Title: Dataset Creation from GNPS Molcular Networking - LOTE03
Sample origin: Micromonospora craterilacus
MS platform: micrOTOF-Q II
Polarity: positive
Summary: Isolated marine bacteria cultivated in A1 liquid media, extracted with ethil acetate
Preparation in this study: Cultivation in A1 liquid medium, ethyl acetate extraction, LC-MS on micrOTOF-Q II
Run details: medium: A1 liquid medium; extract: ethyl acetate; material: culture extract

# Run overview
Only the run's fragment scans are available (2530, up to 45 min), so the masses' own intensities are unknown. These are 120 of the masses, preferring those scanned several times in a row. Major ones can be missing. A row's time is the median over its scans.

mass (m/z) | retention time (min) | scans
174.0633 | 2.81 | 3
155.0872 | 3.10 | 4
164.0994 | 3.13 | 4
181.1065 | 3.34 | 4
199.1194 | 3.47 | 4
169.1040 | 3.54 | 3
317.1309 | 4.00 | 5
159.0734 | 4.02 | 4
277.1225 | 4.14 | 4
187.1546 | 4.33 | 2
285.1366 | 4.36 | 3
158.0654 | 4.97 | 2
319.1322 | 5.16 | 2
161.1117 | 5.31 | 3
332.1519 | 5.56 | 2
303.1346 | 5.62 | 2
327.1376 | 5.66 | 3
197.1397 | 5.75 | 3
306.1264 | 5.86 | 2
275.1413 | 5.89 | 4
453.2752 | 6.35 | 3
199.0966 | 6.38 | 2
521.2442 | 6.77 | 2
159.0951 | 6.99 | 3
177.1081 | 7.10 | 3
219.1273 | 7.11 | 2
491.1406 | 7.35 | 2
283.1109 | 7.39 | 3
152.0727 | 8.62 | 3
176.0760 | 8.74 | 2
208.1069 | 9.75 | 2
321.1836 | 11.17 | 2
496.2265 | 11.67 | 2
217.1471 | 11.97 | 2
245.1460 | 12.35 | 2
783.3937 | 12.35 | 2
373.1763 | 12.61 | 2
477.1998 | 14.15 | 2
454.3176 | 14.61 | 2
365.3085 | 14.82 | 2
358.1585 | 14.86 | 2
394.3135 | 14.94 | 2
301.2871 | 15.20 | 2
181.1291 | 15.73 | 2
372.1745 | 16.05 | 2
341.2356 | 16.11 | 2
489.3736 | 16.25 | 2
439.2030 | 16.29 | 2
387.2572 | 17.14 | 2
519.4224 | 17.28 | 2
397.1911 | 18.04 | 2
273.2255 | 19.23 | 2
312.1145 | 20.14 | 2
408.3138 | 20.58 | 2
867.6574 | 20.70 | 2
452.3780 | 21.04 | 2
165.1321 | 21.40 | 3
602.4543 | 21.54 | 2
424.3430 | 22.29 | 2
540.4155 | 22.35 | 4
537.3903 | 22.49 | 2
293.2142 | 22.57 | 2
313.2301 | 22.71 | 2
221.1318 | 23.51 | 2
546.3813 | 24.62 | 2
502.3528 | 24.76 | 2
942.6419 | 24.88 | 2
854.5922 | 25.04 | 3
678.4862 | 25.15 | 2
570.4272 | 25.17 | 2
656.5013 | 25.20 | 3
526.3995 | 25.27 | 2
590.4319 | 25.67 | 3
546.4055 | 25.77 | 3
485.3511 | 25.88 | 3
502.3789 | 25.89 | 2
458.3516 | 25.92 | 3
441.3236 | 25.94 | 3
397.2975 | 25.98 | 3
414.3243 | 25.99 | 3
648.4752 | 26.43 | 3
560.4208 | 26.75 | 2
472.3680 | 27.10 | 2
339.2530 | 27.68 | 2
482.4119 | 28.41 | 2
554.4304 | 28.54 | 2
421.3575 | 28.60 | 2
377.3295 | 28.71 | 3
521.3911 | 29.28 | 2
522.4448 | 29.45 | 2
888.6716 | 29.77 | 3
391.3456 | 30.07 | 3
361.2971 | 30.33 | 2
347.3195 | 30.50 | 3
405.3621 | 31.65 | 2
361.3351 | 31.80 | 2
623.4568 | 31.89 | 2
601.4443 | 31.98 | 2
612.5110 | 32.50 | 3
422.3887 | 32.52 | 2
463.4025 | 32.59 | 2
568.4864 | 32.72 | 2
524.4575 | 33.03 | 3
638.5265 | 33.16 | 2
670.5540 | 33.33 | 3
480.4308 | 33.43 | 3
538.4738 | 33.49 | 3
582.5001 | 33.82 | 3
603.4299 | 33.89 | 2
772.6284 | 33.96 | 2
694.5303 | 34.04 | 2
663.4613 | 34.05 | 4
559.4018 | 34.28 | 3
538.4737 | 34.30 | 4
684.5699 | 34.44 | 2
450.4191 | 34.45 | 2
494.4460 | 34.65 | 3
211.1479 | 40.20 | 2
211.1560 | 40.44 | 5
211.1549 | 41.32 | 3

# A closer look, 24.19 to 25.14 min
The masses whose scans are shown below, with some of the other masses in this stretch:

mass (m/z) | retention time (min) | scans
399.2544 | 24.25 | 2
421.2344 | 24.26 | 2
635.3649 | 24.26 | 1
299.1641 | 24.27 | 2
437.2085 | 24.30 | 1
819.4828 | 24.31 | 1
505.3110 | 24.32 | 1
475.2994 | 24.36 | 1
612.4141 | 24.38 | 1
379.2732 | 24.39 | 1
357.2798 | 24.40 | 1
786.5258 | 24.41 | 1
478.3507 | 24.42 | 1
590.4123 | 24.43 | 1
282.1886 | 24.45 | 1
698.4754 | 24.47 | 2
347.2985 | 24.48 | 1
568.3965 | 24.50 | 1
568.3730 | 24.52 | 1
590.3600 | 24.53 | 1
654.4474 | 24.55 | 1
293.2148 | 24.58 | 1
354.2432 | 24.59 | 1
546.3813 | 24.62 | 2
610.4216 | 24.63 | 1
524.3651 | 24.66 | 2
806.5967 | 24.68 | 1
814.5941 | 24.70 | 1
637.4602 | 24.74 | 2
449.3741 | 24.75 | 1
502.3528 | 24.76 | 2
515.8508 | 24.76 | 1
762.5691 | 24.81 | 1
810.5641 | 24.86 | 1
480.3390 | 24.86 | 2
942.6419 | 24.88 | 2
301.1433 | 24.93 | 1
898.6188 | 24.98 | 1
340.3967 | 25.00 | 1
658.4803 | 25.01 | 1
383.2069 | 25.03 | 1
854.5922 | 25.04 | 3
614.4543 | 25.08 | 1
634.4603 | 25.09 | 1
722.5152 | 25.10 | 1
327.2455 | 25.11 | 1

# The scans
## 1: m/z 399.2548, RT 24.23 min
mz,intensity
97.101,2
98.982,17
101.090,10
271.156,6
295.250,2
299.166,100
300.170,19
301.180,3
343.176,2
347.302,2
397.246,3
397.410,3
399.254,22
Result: Tentatively Tri(butoxyethyl)phosphate, CCCCOCCOP(=O)(OCCOCCCC)OCCOCCCC (C18H39O7P, [M+H]+). Confidence 0.53. Class: Organic phosphoric acids and derivatives. A better scan would help confirm this.
Peaks: 299.166 C12H28O6P+ | 399.254 precursor
Structure candidates for C18H39O7P [M+H]+, most likely first: 67% Tri(butoxyethyl)phosphate, CCCCOCCOP(=O)(OCCOCCCC)OCCOCCCC | 3% tris[1-(2-methylpropoxy)ethyl] phosphate, CC(C)COC(C)OP(=O)(OC(C)OCC(C)C)OC(C)OCC(C)C | 30% something else

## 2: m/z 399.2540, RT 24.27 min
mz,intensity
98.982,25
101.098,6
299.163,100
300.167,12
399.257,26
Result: [M+H]+ of C18H39O7P; probably Tri(butoxyethyl)phosphate, CCCCOCCOP(=O)(OCCOCCCC)OCCOCCCC or a near isomer. Confidence 0.72.
Peaks: 299.163 C12H28O6P+
Structure candidates for C18H39O7P [M+H]+, most likely first: 47% Tri(butoxyethyl)phosphate, CCCCOCCOP(=O)(OCCOCCCC)OCCOCCCC | 7% tris(3-propoxypropyl) phosphate, CCCOCCCOP(=O)(OCCCOCCC)OCCCOCCC | 46% something else

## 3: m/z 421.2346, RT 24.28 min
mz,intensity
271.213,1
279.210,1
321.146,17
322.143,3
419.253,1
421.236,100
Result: Appears at about the same time as scan 2, and together they fit one molecule, C18H39O7P, as [M+H]+ there and [M+Na]+ here. Tri(butoxyethyl)phosphate, CCCCOCCOP(=O)(OCCOCCCC)OCCOCCCC; C18H39O7P, [M+Na]+. No standard was run. Confidence 0.92.
Peaks: 321.146 C12H27NaO6P+ | 421.236 precursor
Structure candidates for C18H39O7P [M+Na]+, most likely first: 92% Tri(butoxyethyl)phosphate, CCCCOCCOP(=O)(OCCOCCCC)OCCOCCCC | 8% something else

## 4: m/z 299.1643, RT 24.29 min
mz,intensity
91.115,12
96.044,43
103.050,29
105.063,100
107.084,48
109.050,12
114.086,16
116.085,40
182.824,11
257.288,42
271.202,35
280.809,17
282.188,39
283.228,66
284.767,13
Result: Ion formula probably C12H28O6P+. May be an in-source fragment. Much of the strong signal is not assigned to this ion.

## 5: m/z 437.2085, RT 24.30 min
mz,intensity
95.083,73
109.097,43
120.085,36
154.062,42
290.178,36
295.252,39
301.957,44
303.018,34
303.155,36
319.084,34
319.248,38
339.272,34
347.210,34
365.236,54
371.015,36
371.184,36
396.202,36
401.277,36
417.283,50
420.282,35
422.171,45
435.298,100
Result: Comes out with scan 2, and the two masses fit one molecule, C18H39O7P, as [M+H]+ there and [M+K]+ here. The ion is then C18H39KO7P+.

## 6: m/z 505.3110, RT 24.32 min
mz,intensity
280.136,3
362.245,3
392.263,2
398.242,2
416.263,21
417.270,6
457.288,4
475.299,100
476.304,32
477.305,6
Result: Losses from the precursor: CH2O to 475.299. Candidate ion formulas, none certain: C28H45N2O4S+, score 0.09.

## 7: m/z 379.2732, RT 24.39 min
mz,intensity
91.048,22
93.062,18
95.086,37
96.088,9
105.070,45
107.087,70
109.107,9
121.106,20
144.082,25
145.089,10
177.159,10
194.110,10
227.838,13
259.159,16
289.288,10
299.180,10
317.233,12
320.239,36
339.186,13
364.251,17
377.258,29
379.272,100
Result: Fragments with one fitting formula: 107.087 C8H11+, 95.086 C7H11+.

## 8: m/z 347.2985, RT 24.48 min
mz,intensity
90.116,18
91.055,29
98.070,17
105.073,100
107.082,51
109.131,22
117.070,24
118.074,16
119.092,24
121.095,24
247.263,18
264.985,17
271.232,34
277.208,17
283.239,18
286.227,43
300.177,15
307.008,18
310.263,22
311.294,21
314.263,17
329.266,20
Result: Unassigned.

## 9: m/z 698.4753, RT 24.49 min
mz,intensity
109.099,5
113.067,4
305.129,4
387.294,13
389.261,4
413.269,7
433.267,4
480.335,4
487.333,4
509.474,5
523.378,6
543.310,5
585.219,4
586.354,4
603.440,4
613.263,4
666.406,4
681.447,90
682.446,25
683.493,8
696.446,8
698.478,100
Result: Losses from the precursor: NH3 to 681.447. Candidate ion formulas, none certain: C38H65N3NaO7+, score 0.09.

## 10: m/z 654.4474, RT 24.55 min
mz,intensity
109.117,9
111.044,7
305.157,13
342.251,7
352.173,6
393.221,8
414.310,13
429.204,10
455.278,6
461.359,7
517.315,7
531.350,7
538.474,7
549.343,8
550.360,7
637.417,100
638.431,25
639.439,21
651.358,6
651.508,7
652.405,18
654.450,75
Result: Losses from the precursor: NH3 to 637.417. Candidate ion formulas, none certain: C38H60N3O6+, score 0.11.

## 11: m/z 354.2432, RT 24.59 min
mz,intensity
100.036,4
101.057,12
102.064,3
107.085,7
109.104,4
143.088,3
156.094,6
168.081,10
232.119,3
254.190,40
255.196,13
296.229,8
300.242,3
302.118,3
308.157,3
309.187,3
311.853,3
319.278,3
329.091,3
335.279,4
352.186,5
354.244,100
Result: Ion formula probably C23H32NO2+. Confidence 0.68.
Peaks: 107.085 C8H11+ | 143.088 C11H11+ | 168.081 C12H10N+ | 254.190 C18H24N+ | 309.187 C21H25O2+ (loss of C2H7N) | 354.244 precursor
Structure candidates for C23H31NO2 [M+H]+, most likely first: 21% Acetylmethadol, CCC(OC(C)=O)C(CC(C)N(C)C)(c1ccccc1)c1ccccc1 | 4% Motretinide, CCNC(=O)C=C(C)C=CC=C(C)C=Cc1c(C)cc(OC)c(C)c1C | 75% something else

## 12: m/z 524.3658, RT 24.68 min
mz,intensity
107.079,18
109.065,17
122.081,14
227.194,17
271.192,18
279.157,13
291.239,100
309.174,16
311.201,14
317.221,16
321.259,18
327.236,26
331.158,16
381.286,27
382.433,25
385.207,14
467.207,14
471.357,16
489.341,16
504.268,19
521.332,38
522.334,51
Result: Fragments with one fitting formula: 122.081 C4H12NO3+.

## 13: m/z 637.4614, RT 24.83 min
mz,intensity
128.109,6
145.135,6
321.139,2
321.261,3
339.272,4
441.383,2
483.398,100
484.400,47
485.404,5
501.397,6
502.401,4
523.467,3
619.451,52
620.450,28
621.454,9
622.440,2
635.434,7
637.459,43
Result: Losses from the precursor: H2O to 619.451. Candidate ion formulas, none certain: C39H61N2O5+, score 0.63. Top candidate: [M+H]+ of C39H60N2O5. If C39H61N2O5+: assigned ions: 619.451 C39H59N2O4+, 501.397 C32H53O4+, 339.272 C24H35O+, 145.135 C7H17N2O+, 128.109 C7H14NO+.

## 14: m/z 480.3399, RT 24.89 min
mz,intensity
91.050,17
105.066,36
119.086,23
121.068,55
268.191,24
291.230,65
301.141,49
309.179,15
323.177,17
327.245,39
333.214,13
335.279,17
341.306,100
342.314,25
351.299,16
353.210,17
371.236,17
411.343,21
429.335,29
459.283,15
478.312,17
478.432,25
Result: Losses from the precursor: C5H7NO3 to 351.299.

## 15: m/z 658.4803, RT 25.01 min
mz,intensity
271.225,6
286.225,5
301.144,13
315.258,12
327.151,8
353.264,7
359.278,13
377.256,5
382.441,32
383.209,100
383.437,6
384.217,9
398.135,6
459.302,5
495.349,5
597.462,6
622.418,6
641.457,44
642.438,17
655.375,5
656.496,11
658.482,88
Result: Losses from the precursor: NH3 to 641.457. Candidate ion formulas, none certain: C38H64N3O6+, score 0.38; C35H68N3O6S+, score 0.24.

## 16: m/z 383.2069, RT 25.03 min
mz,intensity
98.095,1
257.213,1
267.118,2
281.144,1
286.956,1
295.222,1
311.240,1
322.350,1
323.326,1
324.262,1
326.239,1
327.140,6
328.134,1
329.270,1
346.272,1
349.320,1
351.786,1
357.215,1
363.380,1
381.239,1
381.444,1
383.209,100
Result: Tentatively Tributyl citrate, CCCCOC(=O)CC(O)(CC(=O)OCCCC)C(=O)OCCCC (C18H32O7, [M+Na]+).

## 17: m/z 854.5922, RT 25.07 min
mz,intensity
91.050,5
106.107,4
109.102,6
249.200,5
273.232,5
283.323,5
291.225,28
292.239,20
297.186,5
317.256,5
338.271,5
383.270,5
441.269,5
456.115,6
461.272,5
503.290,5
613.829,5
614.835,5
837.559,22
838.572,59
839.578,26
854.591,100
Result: Losses from the precursor: NH3 to 837.559.

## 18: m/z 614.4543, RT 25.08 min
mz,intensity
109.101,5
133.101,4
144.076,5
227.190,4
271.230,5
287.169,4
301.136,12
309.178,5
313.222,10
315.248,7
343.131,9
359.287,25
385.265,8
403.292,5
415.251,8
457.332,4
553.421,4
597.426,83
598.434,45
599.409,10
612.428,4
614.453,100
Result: Losses from the precursor: NH3 to 597.426. Candidate ion formulas, none certain: C36H60N3O5+, score 0.68. Top candidate: [M+NH4]+ of C36H56N2O5. If C36H60N3O5+: assigned ions: 597.426 C36H57N2O5+, 457.332 C29H45O4+, 415.251 C25H35O5+, 403.292 C24H39N2O3+, 359.287 C19H39N2O4+, 309.178 C16H25N2O4+, 301.136 C20H17N2O+, 144.076 C5H10N3O2+, 133.101 C10H13+, 109.101 C8H13+.

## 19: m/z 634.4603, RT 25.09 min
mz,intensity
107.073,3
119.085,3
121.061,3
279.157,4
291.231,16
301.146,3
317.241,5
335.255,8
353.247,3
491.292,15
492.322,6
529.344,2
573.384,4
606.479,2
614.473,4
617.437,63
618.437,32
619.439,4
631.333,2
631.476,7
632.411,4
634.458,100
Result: Losses from the precursor: NH3 to 617.437. Candidate ion formulas, none certain: C39H60N3O4+, score 0.22.

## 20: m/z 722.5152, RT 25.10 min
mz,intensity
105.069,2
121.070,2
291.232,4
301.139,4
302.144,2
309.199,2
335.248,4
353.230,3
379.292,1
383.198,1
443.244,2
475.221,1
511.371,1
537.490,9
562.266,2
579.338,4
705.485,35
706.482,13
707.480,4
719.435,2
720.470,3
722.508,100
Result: Losses from the precursor: NH3 to 705.485. Candidate ion formulas, none certain: C43H68N3O6+, score 0.19.

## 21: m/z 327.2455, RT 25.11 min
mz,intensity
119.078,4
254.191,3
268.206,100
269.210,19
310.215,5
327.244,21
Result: Candidate ion formulas, none certain: C21H31N2O+, score 0.85. Top candidate: [M+H]+ of C21H30N2O. If C21H31N2O+: fragment formulas: 310.215 C21H28NO+, 268.206 C19H26N+.

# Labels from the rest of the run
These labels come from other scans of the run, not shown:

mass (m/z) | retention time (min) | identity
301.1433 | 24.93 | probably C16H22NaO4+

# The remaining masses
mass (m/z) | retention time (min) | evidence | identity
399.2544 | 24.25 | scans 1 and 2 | likely Tri(butoxyethyl)phosphate or an isomer, C18H39O7P [M+H]+, usually a lab contaminant
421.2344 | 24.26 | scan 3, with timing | probably [M+Na]+ of the molecule that gives 399.2544 (likely Tri(butoxyethyl)phosphate or an isomer), usually a lab contaminant
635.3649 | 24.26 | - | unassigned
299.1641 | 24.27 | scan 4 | tentatively C12H28O6P+ (the spectrum may be mixed)
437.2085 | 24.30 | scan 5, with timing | probably [M+K]+ of the molecule that gives 399.2544 (likely Tri(butoxyethyl)phosphate or an isomer), usually a lab contaminant
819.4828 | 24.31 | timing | probably [2M+Na]+ of the molecule that gives 399.2544 (likely Tri(butoxyethyl)phosphate or an isomer), usually a lab contaminant
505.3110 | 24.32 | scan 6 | unassigned
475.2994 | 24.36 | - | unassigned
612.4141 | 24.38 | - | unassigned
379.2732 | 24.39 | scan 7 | unassigned
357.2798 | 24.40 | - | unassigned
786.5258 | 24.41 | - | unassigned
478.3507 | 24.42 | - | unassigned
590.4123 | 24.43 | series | likely an ethoxylated polymer, one of a series with steps of C2H4O
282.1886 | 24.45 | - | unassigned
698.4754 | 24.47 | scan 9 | unassigned
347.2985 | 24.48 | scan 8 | unassigned
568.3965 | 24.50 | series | likely an ethoxylated polymer, one of a series with steps of C2H4O
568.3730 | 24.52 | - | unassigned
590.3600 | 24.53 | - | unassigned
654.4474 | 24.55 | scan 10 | unassigned
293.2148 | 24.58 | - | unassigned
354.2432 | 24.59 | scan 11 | tentatively C23H32NO2+
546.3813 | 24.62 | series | likely an ethoxylated polymer, one of a series with steps of C2H4O
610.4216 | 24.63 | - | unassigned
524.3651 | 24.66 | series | likely an ethoxylated polymer, one of a series with steps of C2H4O
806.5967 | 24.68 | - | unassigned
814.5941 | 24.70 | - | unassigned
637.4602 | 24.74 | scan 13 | unassigned
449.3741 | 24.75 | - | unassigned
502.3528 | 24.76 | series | likely an ethoxylated polymer, one of a series with steps of C2H4O
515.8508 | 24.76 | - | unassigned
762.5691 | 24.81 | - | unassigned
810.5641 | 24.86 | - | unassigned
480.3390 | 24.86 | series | likely an ethoxylated polymer, one of a series with steps of C2H4O
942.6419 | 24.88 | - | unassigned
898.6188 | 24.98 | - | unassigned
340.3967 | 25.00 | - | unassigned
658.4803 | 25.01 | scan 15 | unassigned
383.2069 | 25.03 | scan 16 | tentatively Tributyl citrate, C18H32O7 [M+Na]+, usually a lab contaminant
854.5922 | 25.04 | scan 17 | unassigned
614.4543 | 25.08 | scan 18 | unassigned
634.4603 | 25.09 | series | likely an ethoxylated polymer, one of a series with steps of C2H4O
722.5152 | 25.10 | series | likely an ethoxylated polymer, one of a series with steps of C2H4O
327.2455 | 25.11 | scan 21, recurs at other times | unassigned (perhaps background, or a peak's tail)

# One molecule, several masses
- At 24.25 min, 4 masses probably come from one molecule, likely Tri(butoxyethyl)phosphate or an isomer (C18H39O7P), usually a lab contaminant: 399.2544 [M+H]+, 421.2344 [M+Na]+, 437.2085 [M+K]+ and 819.4828 [2M+Na]+.